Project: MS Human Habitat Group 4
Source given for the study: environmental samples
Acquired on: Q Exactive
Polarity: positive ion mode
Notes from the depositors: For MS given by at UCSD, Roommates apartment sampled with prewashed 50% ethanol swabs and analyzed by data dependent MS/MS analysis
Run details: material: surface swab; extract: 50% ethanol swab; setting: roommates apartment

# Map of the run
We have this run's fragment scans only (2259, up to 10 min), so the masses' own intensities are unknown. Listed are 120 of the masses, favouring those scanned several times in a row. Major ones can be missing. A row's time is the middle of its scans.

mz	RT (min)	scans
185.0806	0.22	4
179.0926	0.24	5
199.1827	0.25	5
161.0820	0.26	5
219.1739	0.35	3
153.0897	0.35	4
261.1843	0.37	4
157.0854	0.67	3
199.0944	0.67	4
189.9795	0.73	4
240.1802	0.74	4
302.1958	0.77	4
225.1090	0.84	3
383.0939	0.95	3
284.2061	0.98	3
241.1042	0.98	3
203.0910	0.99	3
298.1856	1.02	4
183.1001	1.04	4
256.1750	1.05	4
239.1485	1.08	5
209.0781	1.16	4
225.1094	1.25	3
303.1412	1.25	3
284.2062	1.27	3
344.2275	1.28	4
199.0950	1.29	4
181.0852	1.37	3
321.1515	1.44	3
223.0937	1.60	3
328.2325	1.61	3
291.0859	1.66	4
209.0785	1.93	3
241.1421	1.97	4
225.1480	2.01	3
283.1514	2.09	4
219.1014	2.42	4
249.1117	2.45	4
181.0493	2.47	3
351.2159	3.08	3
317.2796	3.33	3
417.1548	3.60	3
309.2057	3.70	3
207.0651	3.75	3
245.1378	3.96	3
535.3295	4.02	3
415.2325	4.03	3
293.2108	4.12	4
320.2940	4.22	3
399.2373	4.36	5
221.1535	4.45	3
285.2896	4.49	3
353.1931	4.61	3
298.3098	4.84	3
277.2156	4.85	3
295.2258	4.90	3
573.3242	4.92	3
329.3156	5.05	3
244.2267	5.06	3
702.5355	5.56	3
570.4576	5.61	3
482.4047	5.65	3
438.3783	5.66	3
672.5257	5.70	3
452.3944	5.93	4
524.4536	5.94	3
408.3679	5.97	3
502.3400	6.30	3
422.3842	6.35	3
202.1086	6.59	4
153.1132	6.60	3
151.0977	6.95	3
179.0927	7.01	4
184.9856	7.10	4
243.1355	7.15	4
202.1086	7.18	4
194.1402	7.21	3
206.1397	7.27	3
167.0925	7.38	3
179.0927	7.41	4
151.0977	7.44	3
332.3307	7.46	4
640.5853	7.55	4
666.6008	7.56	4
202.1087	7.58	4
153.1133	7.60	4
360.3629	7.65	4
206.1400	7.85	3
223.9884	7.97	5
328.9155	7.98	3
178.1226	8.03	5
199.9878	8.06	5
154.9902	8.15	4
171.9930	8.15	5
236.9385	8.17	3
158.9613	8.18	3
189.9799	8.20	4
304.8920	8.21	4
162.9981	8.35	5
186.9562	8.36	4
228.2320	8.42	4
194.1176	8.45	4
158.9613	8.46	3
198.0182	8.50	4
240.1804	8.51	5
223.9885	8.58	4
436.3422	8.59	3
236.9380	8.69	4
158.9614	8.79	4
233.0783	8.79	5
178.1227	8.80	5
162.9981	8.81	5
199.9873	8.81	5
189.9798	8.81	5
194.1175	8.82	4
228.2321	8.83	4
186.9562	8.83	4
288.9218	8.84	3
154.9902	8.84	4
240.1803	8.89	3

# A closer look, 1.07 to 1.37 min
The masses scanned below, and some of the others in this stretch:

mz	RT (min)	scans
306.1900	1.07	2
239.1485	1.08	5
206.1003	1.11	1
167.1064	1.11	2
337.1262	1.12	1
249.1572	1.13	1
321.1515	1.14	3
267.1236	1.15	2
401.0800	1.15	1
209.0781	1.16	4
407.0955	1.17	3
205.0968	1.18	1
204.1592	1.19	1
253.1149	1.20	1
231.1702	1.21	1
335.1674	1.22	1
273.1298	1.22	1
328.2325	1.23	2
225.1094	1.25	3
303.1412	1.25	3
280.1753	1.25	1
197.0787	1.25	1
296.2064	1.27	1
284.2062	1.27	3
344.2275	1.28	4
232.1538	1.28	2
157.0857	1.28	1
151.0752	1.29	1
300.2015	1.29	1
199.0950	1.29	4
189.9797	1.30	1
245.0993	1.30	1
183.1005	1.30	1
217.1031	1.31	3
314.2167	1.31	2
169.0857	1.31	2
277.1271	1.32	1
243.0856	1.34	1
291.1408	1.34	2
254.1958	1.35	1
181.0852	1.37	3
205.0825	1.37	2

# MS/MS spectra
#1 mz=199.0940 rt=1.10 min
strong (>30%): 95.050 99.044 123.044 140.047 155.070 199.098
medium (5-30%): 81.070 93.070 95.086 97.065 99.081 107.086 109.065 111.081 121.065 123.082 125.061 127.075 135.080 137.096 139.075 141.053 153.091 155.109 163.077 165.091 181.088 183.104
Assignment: Ion formula C8H16NaO4+; adduct and structure open. Another ion of the same compound would help confirm this.

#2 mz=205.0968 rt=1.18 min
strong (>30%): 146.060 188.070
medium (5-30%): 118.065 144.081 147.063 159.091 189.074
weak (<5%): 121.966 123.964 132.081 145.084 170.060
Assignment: The precursor loses H3N (ammonia) to 188.070. [M+H]+ of Tryptophan (C11H12N2O2); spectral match. NC(Cc1c[nH]c2ccccc12)C(=O)O The isomer O=C(O)CNCc1c[nH]c2ccccc12 fits about as well. Class: Organoheterocyclic compounds > Indoles and derivatives.

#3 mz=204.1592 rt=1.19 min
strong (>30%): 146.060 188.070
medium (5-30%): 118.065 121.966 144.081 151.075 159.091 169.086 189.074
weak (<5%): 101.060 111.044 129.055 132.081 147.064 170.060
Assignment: Tentative composition C10H22NO3+. This spectrum alone may not be enough to confirm it. Much of the strong signal is not assigned to this ion.

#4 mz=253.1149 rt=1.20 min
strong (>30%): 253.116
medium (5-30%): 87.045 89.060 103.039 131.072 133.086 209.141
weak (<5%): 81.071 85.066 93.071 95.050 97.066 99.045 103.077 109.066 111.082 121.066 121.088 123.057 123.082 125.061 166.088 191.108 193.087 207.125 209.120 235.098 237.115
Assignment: Small ions: 133.086 C6H13O3+, 103.039 C4H7O3+, 95.050 C6H7O+, 89.060 C4H9O2+, 87.045 C4H7O2+. Often a marker: 133.086 (polyethylene glycol unit), 89.060 (polyethylene glycol unit); isomers are possible.

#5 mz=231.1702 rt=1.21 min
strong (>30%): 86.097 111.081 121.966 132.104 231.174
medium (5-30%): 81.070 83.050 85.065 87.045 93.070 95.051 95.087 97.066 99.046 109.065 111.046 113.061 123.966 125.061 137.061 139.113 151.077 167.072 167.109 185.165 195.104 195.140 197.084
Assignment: Fragments: 111.081 C7H11O+, 109.065 C7H9O+, 86.097 C5H12N+, 83.050 C5H7O+. Tentative composition C11H23N2O3+.

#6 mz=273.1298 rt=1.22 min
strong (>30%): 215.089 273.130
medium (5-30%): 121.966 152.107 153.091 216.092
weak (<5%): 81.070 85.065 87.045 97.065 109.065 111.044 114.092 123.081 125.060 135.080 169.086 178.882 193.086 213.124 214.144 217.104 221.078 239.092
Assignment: Peaks explained: 215.089 C8H16NaO5+, 153.091 C9H13O2+, 87.045 C4H7O2+, 85.065 C5H9O+. Tentative composition C11H22NaO6+.

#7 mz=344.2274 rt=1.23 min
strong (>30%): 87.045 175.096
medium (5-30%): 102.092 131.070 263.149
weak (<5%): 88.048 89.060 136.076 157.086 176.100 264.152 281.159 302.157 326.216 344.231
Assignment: [M+NH4]+ of C14H30O8; probably heptaethylene glycol, OCCOCCOCCOCCOCCOCCOCCO or a near isomer. This scan alone may not settle the call.
Possible structures for C14H30O8 [M+NH4]+ (probability):
- 0.24 heptaethylene glycol, OCCOCCOCCOCCOCCOCCOCCO
- 0.76 something else

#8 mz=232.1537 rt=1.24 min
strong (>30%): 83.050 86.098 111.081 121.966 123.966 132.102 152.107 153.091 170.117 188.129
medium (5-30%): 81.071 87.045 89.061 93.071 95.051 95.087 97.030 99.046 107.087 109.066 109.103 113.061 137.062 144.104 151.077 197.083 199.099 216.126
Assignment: Fragment formulas: 188.129 C9H18NO3+, 170.117 C9H16NO2+, 153.091 C9H13O2+, 152.107 C9H14NO+, 111.081 C7H11O+, 83.050 C5H7O+. Ion formula C11H22NO4+; adduct and structure open.

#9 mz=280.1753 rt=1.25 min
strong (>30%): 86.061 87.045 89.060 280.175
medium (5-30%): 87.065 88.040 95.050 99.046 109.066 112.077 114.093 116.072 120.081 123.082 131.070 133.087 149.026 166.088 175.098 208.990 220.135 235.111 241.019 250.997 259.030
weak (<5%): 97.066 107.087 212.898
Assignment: Ion formula C12H26NO6+; adduct and structure open. Another ion of the same compound would help confirm this.

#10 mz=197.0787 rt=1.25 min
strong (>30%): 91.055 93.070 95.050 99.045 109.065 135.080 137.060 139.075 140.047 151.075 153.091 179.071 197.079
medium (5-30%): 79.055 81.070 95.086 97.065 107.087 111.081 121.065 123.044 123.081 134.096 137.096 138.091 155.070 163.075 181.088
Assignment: Tentative composition C8H14NaO4+. This scan alone may not settle the call.

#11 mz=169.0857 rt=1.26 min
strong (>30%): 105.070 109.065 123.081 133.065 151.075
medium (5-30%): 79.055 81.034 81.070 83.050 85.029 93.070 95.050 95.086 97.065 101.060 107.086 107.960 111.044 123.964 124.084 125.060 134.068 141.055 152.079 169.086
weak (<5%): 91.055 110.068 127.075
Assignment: Assigned ions: 151.075 C9H11O2+, 133.065 C9H9O+, 109.065 C7H9O+. Ion formula C9H13O3+; adduct and structure open.

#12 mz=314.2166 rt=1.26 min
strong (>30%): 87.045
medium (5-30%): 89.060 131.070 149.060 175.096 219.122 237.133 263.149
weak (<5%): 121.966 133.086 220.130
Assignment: Tentative composition C13H32NO7+. Another ion of the same compound would help confirm this.

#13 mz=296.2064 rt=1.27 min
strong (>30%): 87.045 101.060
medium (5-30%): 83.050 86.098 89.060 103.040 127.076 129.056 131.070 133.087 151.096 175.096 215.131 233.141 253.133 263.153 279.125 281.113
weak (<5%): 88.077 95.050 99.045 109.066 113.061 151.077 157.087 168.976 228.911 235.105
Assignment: Fragments: 101.060 C5H9O2+, 87.045 C4H7O2+. Tentative composition C13H30NO6+.

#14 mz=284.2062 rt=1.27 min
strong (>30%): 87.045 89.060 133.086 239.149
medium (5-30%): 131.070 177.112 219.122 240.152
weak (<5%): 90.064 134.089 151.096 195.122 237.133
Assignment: Peaks explained: 239.149 C10H23O6+, 133.086 C6H13O3+, 89.060 C4H9O2+, 87.045 C4H7O2+. [M+NH4]+ of C12H26O6; best candidate, uncertain: 3,6,9,12,15-Pentaoxaheptadecan-1-ol, CCOCCOCCOCCOCCOCCO. Class: Organooxygen compounds.
Possible structures for C12H26O6 [M+NH4]+ (probability):
- 0.53 3,6,9,12,15-Pentaoxaheptadecan-1-ol, CCOCCOCCOCCOCCOCCO
- 0.47 something else

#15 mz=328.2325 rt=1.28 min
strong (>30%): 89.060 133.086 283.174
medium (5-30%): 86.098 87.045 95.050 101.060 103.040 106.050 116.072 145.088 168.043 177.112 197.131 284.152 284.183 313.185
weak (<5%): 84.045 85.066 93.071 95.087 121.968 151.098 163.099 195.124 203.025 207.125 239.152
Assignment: C14H34NO7+; most likely C14H30O7 as [M+NH4]+. No structure assigned. Class: Organooxygen compounds. This scan alone may not settle the call.
Possible structures for C14H30O7 [M+NH4]+ (probability):
- 0.31 CCOCCOCCOCCOCCOCCOCCO
- 0.03 CCC(O)COCCOCCOCCOCCOCCO
- 0.66 something else

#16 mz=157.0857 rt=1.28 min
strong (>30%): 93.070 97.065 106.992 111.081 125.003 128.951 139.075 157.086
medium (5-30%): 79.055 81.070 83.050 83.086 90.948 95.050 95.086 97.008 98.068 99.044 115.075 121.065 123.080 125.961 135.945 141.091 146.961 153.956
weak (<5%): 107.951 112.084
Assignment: Fragments: 139.075 C8H11O2+, 111.081 C7H11O+, 97.065 C6H9O+, 93.070 C7H9+. C8H13O3+; most likely C8H12O3 as [M+H]+. No structure assigned.

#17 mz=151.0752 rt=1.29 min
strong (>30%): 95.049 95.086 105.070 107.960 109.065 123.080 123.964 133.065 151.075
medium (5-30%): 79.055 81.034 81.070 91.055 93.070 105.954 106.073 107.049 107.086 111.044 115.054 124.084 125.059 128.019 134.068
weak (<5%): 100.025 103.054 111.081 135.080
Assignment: Peaks explained: 133.065 C9H9O+, 123.080 C8H11O+, 105.070 C8H9+, 95.049 C6H7O+. Ion formula C9H11O2+; adduct and structure open.

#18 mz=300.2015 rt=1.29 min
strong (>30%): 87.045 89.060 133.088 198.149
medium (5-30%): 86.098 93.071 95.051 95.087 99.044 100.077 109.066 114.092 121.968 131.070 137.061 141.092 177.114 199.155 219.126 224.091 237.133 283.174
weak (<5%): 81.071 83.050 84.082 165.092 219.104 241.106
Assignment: Peaks explained: 283.174 C12H27O7+, 237.133 C10H21O6+, 198.149 C11H20NO2+, 131.070 C6H11O3+, 89.060 C4H9O2+, 87.045 C4H7O2+. Ion formula C12H30NO7+; adduct and structure open.

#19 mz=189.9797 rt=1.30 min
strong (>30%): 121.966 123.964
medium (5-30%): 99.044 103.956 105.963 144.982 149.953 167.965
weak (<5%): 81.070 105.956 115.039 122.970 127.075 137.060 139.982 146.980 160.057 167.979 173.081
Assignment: Reads as inorganic or metal-containing ion.

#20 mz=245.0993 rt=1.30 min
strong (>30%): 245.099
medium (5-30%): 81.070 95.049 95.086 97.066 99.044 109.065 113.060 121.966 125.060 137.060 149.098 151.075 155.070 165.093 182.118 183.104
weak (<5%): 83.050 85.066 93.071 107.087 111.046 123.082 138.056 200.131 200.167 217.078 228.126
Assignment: Small ions: 109.065 C7H9O+, 95.086 C7H11+, 95.049 C6H7O+, 81.070 C6H9+.

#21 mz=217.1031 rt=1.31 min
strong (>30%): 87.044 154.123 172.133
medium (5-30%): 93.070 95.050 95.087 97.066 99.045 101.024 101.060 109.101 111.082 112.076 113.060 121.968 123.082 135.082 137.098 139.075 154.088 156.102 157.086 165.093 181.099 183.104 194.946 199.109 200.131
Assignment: Small ions: 93.070 C7H9+.

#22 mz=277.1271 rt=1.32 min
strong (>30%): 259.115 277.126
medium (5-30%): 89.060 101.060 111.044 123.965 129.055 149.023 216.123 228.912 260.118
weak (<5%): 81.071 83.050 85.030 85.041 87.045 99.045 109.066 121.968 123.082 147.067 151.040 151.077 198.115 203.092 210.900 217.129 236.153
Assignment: Tentative composition C10H22NaO7+.

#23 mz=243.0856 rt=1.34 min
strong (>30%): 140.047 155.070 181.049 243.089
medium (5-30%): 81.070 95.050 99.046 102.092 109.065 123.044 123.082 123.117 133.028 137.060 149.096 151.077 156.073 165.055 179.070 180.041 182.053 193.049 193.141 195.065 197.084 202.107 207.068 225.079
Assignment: Assigned ions: 193.049 C10H9O4+, 181.049 C9H9O4+, 155.070 C8H11O3+, 123.044 C7H7O2+. C11H15O6+; most likely C11H14O6 as [M+H]+. No structure assigned. Class: Organooxygen compounds.
Possible structures for C11H14O6 [M+H]+ (probability):
- 0.48 2,3-dihydroxy-1-(4-hydroxy-3,5-dimethoxyphenyl)propan-1-one, COc1cc(C(=O)C(O)CO)cc(OC)c1O
- 0.04 methyl 2-hydroxy-2-(4-hydroxy-3,5-dimethoxyphenyl)acetate, COC(=O)C(O)c1cc(OC)c(O)c(OC)c1
- 0.48 something else

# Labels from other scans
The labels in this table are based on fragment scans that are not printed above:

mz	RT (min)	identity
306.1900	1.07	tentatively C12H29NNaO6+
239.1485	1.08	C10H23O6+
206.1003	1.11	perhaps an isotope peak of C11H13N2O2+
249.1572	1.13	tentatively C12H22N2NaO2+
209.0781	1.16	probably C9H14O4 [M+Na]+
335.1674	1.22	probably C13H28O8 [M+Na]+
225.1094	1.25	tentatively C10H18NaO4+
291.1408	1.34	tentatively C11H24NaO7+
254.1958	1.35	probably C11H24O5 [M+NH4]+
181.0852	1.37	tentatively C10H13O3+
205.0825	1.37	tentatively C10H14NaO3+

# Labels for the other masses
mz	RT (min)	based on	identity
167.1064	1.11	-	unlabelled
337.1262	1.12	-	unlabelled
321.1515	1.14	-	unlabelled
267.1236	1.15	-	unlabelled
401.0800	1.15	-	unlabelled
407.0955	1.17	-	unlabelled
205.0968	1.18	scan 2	putatively Tryptophan or an isomer, C11H12N2O2 [M+H]+
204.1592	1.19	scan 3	tentatively C10H22NO3+ (the spectrum may be mixed)
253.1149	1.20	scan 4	unlabelled
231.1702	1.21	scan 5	tentatively C11H23N2O3+
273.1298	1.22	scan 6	tentatively C11H22NaO6+
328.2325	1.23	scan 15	probably C14H30O7 [M+NH4]+
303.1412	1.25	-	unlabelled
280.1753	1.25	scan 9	probably C12H26NO6+
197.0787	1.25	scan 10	tentatively C8H14NaO4+
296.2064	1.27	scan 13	tentatively C13H30NO6+
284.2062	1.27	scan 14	tentatively 3,6,9,12,15-Pentaoxaheptadecan-1-ol, C12H26O6 [M+NH4]+, usually a lab contaminant
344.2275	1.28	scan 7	likely heptaethylene glycol or an isomer, C14H30O8 [M+NH4]+, usually a lab contaminant
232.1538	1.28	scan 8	probably C11H22NO4+
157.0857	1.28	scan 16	probably C8H12O3 [M+H]+
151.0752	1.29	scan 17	C9H11O2+
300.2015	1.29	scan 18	C12H30NO7+, in a PEG-type series, so probably a contaminant
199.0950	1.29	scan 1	probably C8H16NaO4+
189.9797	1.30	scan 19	probably an inorganic or metal-containing ion
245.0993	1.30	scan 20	unlabelled
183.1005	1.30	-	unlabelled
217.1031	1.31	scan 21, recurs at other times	unlabelled (perhaps background, or a peak's tail)
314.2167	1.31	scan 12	tentatively C13H32NO7+
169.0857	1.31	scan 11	C9H13O3+
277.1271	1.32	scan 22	tentatively C10H22NaO7+
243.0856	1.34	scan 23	probably C11H14O6 [M+H]+